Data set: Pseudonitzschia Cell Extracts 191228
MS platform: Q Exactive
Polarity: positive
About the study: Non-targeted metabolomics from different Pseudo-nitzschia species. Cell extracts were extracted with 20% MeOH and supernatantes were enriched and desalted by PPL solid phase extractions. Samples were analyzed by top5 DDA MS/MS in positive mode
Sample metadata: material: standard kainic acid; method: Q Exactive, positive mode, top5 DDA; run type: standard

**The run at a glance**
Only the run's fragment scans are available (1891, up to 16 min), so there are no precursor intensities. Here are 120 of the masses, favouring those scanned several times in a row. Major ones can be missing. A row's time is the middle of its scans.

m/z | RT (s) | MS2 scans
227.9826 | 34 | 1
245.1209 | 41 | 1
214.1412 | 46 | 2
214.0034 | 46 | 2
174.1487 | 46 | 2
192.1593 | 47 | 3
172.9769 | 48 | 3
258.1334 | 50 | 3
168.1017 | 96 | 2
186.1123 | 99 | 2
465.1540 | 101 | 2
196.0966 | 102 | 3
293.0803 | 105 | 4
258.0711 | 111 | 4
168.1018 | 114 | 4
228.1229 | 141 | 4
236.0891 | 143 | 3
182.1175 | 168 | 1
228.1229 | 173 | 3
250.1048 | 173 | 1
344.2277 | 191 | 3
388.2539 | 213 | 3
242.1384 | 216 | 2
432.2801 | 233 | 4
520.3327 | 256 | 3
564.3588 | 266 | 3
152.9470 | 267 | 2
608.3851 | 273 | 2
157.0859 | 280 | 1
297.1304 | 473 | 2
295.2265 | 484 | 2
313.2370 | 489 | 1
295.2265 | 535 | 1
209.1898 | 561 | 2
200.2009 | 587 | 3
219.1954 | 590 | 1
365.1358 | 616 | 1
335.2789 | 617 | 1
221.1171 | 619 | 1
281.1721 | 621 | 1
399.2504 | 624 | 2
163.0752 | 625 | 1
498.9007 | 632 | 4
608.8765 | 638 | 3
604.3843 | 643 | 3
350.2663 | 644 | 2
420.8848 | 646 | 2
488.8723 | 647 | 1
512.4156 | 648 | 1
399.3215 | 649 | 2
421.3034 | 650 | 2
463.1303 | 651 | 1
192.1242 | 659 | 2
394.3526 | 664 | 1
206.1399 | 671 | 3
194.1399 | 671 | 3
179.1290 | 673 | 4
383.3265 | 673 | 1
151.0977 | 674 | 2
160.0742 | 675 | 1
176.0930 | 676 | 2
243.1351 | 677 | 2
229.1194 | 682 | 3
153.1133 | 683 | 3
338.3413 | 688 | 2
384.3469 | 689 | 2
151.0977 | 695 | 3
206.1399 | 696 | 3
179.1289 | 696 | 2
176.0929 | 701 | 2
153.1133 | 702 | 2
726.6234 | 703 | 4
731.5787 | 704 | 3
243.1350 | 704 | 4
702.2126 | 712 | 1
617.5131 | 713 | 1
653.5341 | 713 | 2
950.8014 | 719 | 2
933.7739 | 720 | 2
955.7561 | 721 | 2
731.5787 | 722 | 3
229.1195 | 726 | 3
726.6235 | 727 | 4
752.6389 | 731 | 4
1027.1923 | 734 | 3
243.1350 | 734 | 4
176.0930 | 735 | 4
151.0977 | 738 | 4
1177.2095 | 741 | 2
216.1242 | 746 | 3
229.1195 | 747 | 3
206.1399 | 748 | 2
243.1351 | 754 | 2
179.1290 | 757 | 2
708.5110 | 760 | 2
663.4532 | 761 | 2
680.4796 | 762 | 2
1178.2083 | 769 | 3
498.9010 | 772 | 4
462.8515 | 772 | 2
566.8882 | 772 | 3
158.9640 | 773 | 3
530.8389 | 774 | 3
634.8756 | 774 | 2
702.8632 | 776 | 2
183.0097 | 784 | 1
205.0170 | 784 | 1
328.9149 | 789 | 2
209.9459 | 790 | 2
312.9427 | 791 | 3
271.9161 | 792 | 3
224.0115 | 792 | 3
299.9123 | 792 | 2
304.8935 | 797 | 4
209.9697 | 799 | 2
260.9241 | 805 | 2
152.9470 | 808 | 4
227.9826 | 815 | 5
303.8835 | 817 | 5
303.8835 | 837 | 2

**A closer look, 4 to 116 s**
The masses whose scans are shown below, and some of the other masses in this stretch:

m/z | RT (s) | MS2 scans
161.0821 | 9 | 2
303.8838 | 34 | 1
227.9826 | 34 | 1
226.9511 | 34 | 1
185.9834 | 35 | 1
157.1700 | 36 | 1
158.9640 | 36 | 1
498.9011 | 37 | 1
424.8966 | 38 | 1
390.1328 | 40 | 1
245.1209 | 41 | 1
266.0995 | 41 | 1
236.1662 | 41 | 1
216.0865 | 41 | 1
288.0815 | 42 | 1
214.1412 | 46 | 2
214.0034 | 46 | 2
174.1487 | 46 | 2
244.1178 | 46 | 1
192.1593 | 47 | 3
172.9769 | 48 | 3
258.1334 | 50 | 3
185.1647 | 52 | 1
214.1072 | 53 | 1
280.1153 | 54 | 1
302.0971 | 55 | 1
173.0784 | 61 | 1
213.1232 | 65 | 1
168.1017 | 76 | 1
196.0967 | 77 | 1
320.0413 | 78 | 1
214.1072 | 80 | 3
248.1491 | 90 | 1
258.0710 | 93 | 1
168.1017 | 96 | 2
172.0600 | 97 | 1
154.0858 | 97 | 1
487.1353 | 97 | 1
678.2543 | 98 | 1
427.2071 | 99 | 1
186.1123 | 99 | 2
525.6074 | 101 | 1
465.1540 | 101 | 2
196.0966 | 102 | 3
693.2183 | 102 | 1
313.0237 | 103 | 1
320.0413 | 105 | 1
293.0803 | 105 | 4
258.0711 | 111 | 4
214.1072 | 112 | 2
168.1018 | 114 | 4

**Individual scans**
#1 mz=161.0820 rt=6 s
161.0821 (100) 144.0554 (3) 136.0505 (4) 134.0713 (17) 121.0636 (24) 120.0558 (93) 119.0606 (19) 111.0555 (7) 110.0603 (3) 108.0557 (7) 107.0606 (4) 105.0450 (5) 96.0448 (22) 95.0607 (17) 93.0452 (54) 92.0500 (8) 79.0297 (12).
Composition C8H9N4+; not identified further. Confidence 1.00.
Assigned peaks:
- 79.0297 C4H3N2+
- 92.0500 C6H6N+
- 93.0452 C5H5N2+
- 95.0607 C5H7N2+
- 105.0450 C6H5N2+
- 107.0606 C6H7N2+
- 108.0557 C5H6N3+
- 119.0606 C7H7N2+
- 120.0558 C6H6N3+
- 121.0636 C6H7N3+•
- 134.0713 C7H8N3+
- 161.0821 C8H9N4+ (precursor)

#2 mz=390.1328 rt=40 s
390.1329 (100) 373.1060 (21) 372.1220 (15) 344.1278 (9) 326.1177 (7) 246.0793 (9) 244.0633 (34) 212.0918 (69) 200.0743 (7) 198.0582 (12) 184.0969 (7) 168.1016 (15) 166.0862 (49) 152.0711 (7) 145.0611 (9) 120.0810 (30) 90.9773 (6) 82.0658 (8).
Ion formula probably C15H24N3O7S+. Confidence 0.55. Likely class: Carboxylic acids and derivatives.
Assigned peaks:
- 82.0658 C5H8N+
- 120.0810 C8H10N+
- 145.0611 C5H9N2O3+
- 152.0711 C8H10NO2+
- 166.0862 C9H12NO2+
- 168.1016 C9H14NO2+
- 184.0969 C9H14NO3+
- 198.0582 C9H12NO2S+
- 200.0743 C9H14NO2S+
- 212.0918 C10H14NO4+
- 246.0793 C10H16NO4S+
- 326.1177 C14H20N3O4S+
- 344.1278 C14H22N3O5S+
- 390.1329 C15H24N3O7S+ (precursor)

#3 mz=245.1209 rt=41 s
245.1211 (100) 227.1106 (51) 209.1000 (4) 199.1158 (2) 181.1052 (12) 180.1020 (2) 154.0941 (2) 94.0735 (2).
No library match. Candidate ion formulas, none certain: C12H21O3S+, score 0.64. Under C12H21O3S+: assigned product ions: 227.1106 C12H19O2S+, 209.1000 C12H17OS+, 181.1052 C11H17S+. Neutral losses: H2O to 227.1106, CH2O2 + H2O to 181.1052.

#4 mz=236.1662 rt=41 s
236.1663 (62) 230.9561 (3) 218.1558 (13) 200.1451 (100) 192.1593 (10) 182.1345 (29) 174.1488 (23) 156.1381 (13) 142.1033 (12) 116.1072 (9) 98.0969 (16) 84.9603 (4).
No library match. No formula scored well. Neutral losses: H2O to 218.1558, 2 H2O to 200.1451, 3 H2O to 182.1345.

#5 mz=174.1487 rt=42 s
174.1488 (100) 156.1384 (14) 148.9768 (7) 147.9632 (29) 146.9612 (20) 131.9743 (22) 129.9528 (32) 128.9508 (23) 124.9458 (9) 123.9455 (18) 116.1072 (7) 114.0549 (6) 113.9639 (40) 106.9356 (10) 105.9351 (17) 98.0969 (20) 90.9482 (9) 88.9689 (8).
Ion formula probably C9H20NO2+. Some main peaks are unassigned, so the spectrum may be mixed.

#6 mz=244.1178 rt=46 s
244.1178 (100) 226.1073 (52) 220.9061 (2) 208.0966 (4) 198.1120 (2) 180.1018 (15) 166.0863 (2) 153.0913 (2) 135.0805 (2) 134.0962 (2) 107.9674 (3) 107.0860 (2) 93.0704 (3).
Composition C11H18NO5+; not identified further. Confidence 1.00.
Assigned peaks:
- 93.0704 C7H9+
- 153.0913 C9H13O2+
- 166.0863 C9H12NO2+
- 180.1018 C10H14NO2+
- 198.1120 C10H16NO3+
- 208.0966 C11H14NO3+
- 226.1073 C11H16NO4+
- 244.1178 C11H18NO5+ (precursor)

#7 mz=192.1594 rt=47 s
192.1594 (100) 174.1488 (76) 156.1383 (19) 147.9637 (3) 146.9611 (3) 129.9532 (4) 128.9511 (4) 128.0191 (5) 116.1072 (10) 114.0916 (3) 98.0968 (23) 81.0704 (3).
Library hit: Triisopropanolamine; C9H21NO3; [M+H]+; CC(O)CN(CC(C)O)CC(C)O.
Assigned peaks:
- 81.0704 C6H9+
- 98.0968 C6H12N+
- 114.0916 C6H12NO+
- 116.1072 C6H14NO+
- 156.1383 C9H18NO+
- 174.1488 C9H20NO2+
- 192.1594 C9H22NO3+ (precursor)

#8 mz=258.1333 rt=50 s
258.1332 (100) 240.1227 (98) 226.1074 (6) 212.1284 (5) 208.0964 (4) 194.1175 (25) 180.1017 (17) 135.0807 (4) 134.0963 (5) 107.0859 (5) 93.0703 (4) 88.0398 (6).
Likely formula C12H19NO5 ([M+H]+, ion C12H20NO5+). Confidence 0.97. Likely class: Carboxylic acids and derivatives.
Assigned peaks:
- 88.0398 C3H6NO2+
- 107.0859 C8H11+
- 134.0963 C9H12N+
- 180.1017 C10H14NO2+
- 194.1175 C11H16NO2+
- 208.0964 C11H14NO3+
- 212.1284 C11H18NO3+
- 226.1074 C11H16NO4+
- 240.1227 C12H18NO4+
- 258.1332 C12H20NO5+ (precursor)

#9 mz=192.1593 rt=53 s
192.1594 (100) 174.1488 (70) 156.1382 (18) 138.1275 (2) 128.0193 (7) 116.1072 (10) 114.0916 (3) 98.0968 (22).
Level 2: Triisopropanolamine | C9H21NO3 | [M+H]+ | CC(O)CN(CC(C)O)CC(C)O.
Assigned peaks:
- 98.0968 C6H12N+
- 114.0916 C6H12NO+
- 116.1072 C6H14NO+
- 138.1275 C9H16N+
- 156.1382 C9H18NO+
- 174.1488 C9H20NO2+
- 192.1594 C9H22NO3+ (precursor)

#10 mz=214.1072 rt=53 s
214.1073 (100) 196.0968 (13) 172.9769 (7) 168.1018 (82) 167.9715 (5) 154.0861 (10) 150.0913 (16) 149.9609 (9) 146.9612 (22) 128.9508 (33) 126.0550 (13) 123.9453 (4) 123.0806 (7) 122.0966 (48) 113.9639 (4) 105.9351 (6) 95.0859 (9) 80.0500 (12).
[M+H]+ of C10H15NO4, probably kainic acid, C=C(C)C1CNC(C(=O)O)C1CC(=O)O. Confidence 0.71. Likely class: Carboxylic acids and derivatives.
Ranked candidates for C10H15NO4 [M+H]+:
- 0.71 kainic acid, C=C(C)C1CNC(C(=O)O)C1CC(=O)O
- 0.08 CC1(C)OC(=O)CC2C(C(=O)O)NCC21
- 0.21 something else
Assigned peaks:
- 80.0500 C5H6N+
- 95.0859 C7H11+
- 122.0966 C8H12N+
- 123.0806 C8H11O+
- 126.0550 C6H8NO2+
- 150.0913 C9H12NO+
- 154.0861 C8H12NO2+
- 168.1018 C9H14NO2+
- 196.0968 C10H14NO3+
- 214.1073 C10H16NO4+ (precursor)

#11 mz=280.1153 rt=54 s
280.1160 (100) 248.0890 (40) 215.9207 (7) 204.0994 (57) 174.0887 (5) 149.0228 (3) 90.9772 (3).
Comes out with scan 8, and the two masses fit one molecule, C12H19NO5, as [M+H]+ there and [M+Na]+ here. That would make the ion C12H19NNaO5+.
Assigned peaks:
- 149.0228 C8H5O3+
- 174.0887 C9H13NNaO+
- 204.0994 C10H15NNaO2+
- 248.0890 C11H15NNaO4+
- 280.1160 C12H19NNaO5+ (precursor)

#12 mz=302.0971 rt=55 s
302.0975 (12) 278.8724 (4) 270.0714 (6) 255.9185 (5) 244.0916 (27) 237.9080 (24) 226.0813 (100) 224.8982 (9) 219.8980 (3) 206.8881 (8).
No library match. Candidate ion formulas, none certain: C13H21NO3PS+, score 0.08.

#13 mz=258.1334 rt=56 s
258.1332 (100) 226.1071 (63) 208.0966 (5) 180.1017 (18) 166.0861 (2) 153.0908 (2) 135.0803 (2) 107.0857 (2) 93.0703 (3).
Likely formula C12H19NO5 ([M+H]+, ion C12H20NO5+). Confidence 0.94. Likely class: Carboxylic acids and derivatives.
Ranked candidates for C12H19NO5 [M+H]+:
- 0.07 COCC=C(C)C1CNC(C(=O)O)C1CC(=O)O (in silico)
- 0.03 2-amino-3-(2,6-diformyl-4-methoxycyclohexyl)propanoic acid, COC1CC(C=O)C(CC(N)C(=O)O)C(C=O)C1
- 0.90 something else
Assigned peaks:
- 93.0703 C7H9+
- 180.1017 C10H14NO2+
- 208.0966 C11H14NO3+
- 226.1071 C11H16NO4+
- 258.1332 C12H20NO5+ (precursor)

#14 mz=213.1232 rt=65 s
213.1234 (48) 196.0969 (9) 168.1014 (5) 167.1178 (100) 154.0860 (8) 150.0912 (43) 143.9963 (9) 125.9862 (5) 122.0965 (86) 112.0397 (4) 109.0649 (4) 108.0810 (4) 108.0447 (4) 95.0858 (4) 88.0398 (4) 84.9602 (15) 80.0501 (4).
Likely formula C10H16N2O3 ([M+H]+, ion C10H17N2O3+). Confidence 0.92. Likely class: Carboxylic acids and derivatives.
Assigned peaks:
- 109.0649 C7H9O+
- 112.0397 C5H6NO2+
- 122.0965 C8H12N+
- 150.0912 C9H12NO+
- 154.0860 C8H12NO2+
- 167.1178 C9H15N2O+
- 168.1014 C9H14NO2+
- 196.0969 C10H14NO3+
- 213.1234 C10H17N2O3+ (precursor)

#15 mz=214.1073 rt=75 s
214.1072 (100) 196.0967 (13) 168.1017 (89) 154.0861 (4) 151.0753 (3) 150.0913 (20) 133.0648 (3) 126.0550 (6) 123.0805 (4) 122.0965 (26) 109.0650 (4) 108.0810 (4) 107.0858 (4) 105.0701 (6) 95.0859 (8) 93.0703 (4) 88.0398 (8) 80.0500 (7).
Putatively kainic acid (C10H15NO4, [M+H]+): C=C(C)C1CNC(C(=O)O)C1CC(=O)O Regioisomers cannot be ruled out by MS2. Belongs to Carboxylic acids and derivatives.
Assigned peaks:
- 80.0500 C5H6N+
- 88.0398 C3H6NO2+
- 93.0703 C7H9+
- 95.0859 C7H11+
- 105.0701 C8H9+
- 107.0858 C8H11+
- 108.0810 C7H10N+
- 109.0650 C7H9O+
- 122.0965 C8H12N+
- 123.0805 C8H11O+
- 126.0550 C6H8NO2+
- 150.0913 C9H12NO+
- 154.0861 C8H12NO2+
- 168.1017 C9H14NO2+
- 196.0967 C10H14NO3+
- 214.1072 C10H16NO4+ (precursor)

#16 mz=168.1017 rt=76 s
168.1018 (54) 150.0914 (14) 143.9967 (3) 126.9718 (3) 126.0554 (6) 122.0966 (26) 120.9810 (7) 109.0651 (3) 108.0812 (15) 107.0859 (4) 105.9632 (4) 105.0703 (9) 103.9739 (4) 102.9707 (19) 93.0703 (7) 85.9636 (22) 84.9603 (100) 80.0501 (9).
Composition C9H14NO2+; not identified further. Possibly formed in the source. Some main peaks are unassigned, so the spectrum may be mixed.

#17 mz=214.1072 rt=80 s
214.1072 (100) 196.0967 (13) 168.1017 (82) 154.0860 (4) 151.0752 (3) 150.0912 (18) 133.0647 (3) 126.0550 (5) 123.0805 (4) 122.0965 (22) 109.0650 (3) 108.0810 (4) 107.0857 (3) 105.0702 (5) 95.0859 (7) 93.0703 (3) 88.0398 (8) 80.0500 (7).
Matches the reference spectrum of kainic acid. Formula C10H15NO4, ion [M+H]+, structure C=C(C)C1CNC(C(=O)O)C1CC(=O)O. Class: Organic acids and derivatives / Carboxylic acids and derivatives.
Assigned peaks:
- 80.0500 C5H6N+
- 88.0398 C3H6NO2+
- 93.0703 C7H9+
- 95.0859 C7H11+
- 105.0702 C8H9+
- 107.0857 C8H11+
- 108.0810 C7H10N+
- 109.0650 C7H9O+
- 122.0965 C8H12N+
- 123.0805 C8H11O+
- 126.0550 C6H8NO2+
- 150.0912 C9H12NO+
- 154.0860 C8H12NO2+
- 168.1017 C9H14NO2+
- 196.0967 C10H14NO3+
- 214.1072 C10H16NO4+ (precursor)

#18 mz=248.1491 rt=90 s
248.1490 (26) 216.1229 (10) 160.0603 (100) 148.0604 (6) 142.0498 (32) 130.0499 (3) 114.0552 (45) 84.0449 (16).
Likely formula C11H21NO5 ([M+H]+, ion C11H22NO5+). Confidence 1.00. Likely class: Carboxylic acids and derivatives.
Ranked candidates for C11H21NO5 [M+H]+:
- 0.16 COC(C)(C)CCNC(CCC(=O)O)C(=O)O (in silico)
- 0.84 something else
Assigned peaks:
- 84.0449 C4H6NO+
- 114.0552 C5H8NO2+
- 148.0604 C5H10NO4+
- 160.0603 C6H10NO4+
- 216.1229 C10H18NO4+
- 248.1490 C11H22NO5+ (precursor)

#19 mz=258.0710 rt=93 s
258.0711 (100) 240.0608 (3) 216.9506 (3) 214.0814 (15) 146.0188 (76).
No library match. Candidate ion formulas, none certain: C12H17ClNOS+, score 0.15. Neutral losses: CO2 to 214.0814.

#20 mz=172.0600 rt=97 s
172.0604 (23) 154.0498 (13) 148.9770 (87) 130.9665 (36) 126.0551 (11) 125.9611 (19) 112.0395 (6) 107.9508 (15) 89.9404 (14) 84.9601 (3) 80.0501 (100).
Composition C7H10NO4+; not identified further. Some main peaks are unassigned, so the spectrum may be mixed.

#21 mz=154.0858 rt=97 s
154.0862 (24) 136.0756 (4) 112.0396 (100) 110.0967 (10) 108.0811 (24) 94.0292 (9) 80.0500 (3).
Ion formula probably C8H12NO2+. Possibly formed in the source. Confidence 0.70.
Assigned peaks:
- 94.0292 C5H4NO+
- 108.0811 C7H10N+
- 110.0967 C7H12N+
- 112.0396 C5H6NO2+
- 136.0756 C8H10NO+
- 154.0862 C8H12NO2+ (precursor)

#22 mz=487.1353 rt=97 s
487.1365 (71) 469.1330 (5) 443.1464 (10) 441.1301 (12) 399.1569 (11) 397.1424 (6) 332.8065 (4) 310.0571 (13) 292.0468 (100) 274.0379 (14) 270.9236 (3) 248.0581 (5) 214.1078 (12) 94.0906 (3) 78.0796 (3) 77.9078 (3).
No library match. No formula scored well. Neutral losses: CO2 to 443.1464, CH2O2 to 441.1301.

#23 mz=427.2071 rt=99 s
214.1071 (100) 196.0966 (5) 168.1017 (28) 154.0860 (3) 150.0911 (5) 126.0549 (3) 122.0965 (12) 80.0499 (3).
Composition C20H31N2O8+; not identified further. Confidence 1.00.
Assigned peaks:
- 122.0965 C8H12N+
- 150.0911 C9H12NO+
- 168.1017 C9H14NO2+
- 196.0966 C10H14NO3+
- 214.1071 C10H16NO4+

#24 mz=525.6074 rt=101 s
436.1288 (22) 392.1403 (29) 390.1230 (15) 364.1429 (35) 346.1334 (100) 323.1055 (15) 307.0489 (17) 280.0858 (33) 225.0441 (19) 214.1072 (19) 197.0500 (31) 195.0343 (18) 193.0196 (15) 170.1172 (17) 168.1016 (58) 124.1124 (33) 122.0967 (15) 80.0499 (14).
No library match. No formula scored well.

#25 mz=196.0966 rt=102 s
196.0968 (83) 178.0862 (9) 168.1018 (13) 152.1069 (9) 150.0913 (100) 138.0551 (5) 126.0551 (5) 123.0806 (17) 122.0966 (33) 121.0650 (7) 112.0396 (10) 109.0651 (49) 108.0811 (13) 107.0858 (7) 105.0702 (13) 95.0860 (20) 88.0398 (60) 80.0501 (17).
Composition C10H14NO3+; not identified further. Confidence 1.00.
Assigned peaks:
- 80.0501 C5H6N+
- 88.0398 C3H6NO2+
- 95.0860 C7H11+
- 105.0702 C8H9+
- 107.0858 C8H11+
- 108.0811 C7H10N+
- 109.0651 C7H9O+
- 112.0396 C5H6NO2+
- 121.0650 C8H9O+
- 122.0966 C8H12N+
- 123.0806 C8H11O+
- 126.0551 C6H8NO2+
- 138.0551 C7H8NO2+
- 150.0913 C9H12NO+
- 152.1069 C9H14NO+
- 168.1018 C9H14NO2+
- 178.0862 C10H12NO2+
- 196.0968 C10H14NO3+ (precursor)

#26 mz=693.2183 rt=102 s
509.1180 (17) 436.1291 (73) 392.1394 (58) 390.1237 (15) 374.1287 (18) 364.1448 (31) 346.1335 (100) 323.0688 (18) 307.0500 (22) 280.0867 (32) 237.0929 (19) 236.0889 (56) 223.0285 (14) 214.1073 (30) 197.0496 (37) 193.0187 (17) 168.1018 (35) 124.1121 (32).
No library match. No formula scored well.

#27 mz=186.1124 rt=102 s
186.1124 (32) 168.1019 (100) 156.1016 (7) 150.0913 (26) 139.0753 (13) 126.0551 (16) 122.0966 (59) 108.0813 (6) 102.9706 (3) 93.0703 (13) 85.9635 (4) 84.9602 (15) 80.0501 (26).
Composition C9H16NO3+; not identified further. Confidence 0.99.
Assigned peaks:
- 80.0501 C5H6N+
- 93.0703 C7H9+
- 108.0813 C7H10N+
- 122.0966 C8H12N+
- 126.0551 C6H8NO2+
- 139.0753 C8H11O2+
- 150.0913 C9H12NO+
- 156.1016 C8H14NO2+
- 168.1019 C9H14NO2+
- 186.1124 C9H16NO3+ (precursor)

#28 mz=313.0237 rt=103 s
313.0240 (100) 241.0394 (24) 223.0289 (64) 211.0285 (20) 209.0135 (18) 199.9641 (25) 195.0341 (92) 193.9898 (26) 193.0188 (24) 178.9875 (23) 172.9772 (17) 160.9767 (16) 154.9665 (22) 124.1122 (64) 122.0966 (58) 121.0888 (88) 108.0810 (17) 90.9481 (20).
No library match. No formula scored well.

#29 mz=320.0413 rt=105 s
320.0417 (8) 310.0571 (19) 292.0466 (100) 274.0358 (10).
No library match. Candidate ion formulas, none certain: C15H14NO3S2+, score 0.13. Neutral losses: CO to 292.0466, CH2O2 to 274.0358.

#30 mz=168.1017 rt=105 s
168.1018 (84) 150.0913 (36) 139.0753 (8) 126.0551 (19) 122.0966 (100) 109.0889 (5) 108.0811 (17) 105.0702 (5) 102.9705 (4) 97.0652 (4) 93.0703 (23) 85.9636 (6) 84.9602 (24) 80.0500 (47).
Composition C9H14NO2+; not identified further. Possibly formed in the source. Confidence 0.94.
Assigned peaks:
- 80.0500 C5H6N+
- 93.0703 C7H9+
- 97.0652 C6H9O+
- 105.0702 C8H9+
- 108.0811 C7H10N+
- 122.0966 C8H12N+
- 126.0551 C6H8NO2+
- 139.0753 C8H11O2+
- 150.0913 C9H12NO+
- 168.1018 C9H14NO2+ (precursor)

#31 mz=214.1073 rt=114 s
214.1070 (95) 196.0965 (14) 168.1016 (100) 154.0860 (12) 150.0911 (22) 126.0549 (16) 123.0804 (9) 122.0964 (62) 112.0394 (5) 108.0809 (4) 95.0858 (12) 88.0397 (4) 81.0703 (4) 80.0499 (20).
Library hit: kainic acid; C10H15NO4; [M+H]+; C=C(C)C1CNC(C(=O)O)C1CC(=O)O. Regioisomers cannot be ruled out by MS2.
Assigned peaks:
- 80.0499 C5H6N+
- 81.0703 C6H9+
- 88.0397 C3H6NO2+
- 95.0858 C7H11+
- 108.0809 C7H10N+
- 112.0394 C5H6NO2+
- 122.0964 C8H12N+
- 123.0804 C8H11O+
- 126.0549 C6H8NO2+
- 150.0911 C9H12NO+
- 154.0860 C8H12NO2+
- 168.1016 C9H14NO2+
- 196.0965 C10H14NO3+
- 214.1070 C10H16NO4+ (precursor)

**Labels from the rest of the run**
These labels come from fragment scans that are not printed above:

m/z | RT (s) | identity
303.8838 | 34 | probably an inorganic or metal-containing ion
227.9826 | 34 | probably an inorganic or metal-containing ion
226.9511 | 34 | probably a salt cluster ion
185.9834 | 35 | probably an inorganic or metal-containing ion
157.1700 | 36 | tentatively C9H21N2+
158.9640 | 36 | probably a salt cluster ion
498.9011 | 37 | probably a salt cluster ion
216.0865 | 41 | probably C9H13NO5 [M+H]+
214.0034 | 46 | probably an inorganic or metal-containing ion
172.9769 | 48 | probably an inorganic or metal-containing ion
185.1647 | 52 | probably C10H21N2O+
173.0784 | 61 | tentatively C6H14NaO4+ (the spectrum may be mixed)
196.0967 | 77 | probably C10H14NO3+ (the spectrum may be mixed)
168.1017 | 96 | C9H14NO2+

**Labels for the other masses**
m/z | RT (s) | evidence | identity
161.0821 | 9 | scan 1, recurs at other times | C8H9N4+ (perhaps background, or a peak's tail)
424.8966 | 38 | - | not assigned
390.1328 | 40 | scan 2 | tentatively C15H24N3O7S+
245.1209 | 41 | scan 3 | not assigned
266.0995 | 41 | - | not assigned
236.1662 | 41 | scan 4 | not assigned
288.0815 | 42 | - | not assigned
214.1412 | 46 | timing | probably [M+Na]+ of the molecule that gives 192.1593 (putatively Triisopropanolamine), usually a lab contaminant
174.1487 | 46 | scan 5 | tentatively C9H20NO2+ (the spectrum may be mixed)
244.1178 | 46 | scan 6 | C11H18NO5+
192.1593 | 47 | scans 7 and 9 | putatively Triisopropanolamine, C9H21NO3 [M+H]+, usually a lab contaminant
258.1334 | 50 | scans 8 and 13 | probably C12H19NO5 [M+H]+
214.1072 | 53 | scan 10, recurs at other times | likely kainic acid, C10H15NO4 [M+H]+ (perhaps background, or a peak's tail)
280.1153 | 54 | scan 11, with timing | probably [M+Na]+ of the molecule that gives 258.1334 (C12H19NO5)
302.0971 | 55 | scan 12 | not assigned
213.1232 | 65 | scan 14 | probably C10H16N2O3 [M+H]+
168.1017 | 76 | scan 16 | probably C9H14NO2+ (the spectrum may be mixed)
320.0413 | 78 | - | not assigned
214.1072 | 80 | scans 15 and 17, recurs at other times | putatively kainic acid, C10H15NO4 [M+H]+ (perhaps background, or a peak's tail)
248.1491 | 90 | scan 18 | probably C11H21NO5 [M+H]+
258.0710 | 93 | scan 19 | not assigned
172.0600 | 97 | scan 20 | probably C7H10NO4+ (the spectrum may be mixed)
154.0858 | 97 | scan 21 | tentatively C8H12NO2+
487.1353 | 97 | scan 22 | not assigned
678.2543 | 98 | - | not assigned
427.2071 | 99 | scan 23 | C20H31N2O8+
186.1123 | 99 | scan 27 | C9H16NO3+
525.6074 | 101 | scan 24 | not assigned
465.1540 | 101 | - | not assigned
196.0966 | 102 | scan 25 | C10H14NO3+
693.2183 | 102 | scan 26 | not assigned
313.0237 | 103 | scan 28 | not assigned
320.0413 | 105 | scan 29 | not assigned
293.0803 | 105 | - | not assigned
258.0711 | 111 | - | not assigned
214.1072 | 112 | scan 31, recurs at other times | putatively kainic acid, C10H15NO4 [M+H]+ (perhaps background, or a peak's tail)
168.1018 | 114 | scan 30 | C9H14NO2+

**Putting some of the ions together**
- At 47 s, 2 masses probably come from one molecule, putatively Triisopropanolamine (C9H21NO3), usually a lab contaminant: 192.1593 [M+H]+ and 214.1412 [M+Na]+.
- At 50 s, 2 masses probably come from one molecule, C12H19NO5: 258.1334 [M+H]+ and 280.1153 [M+Na]+.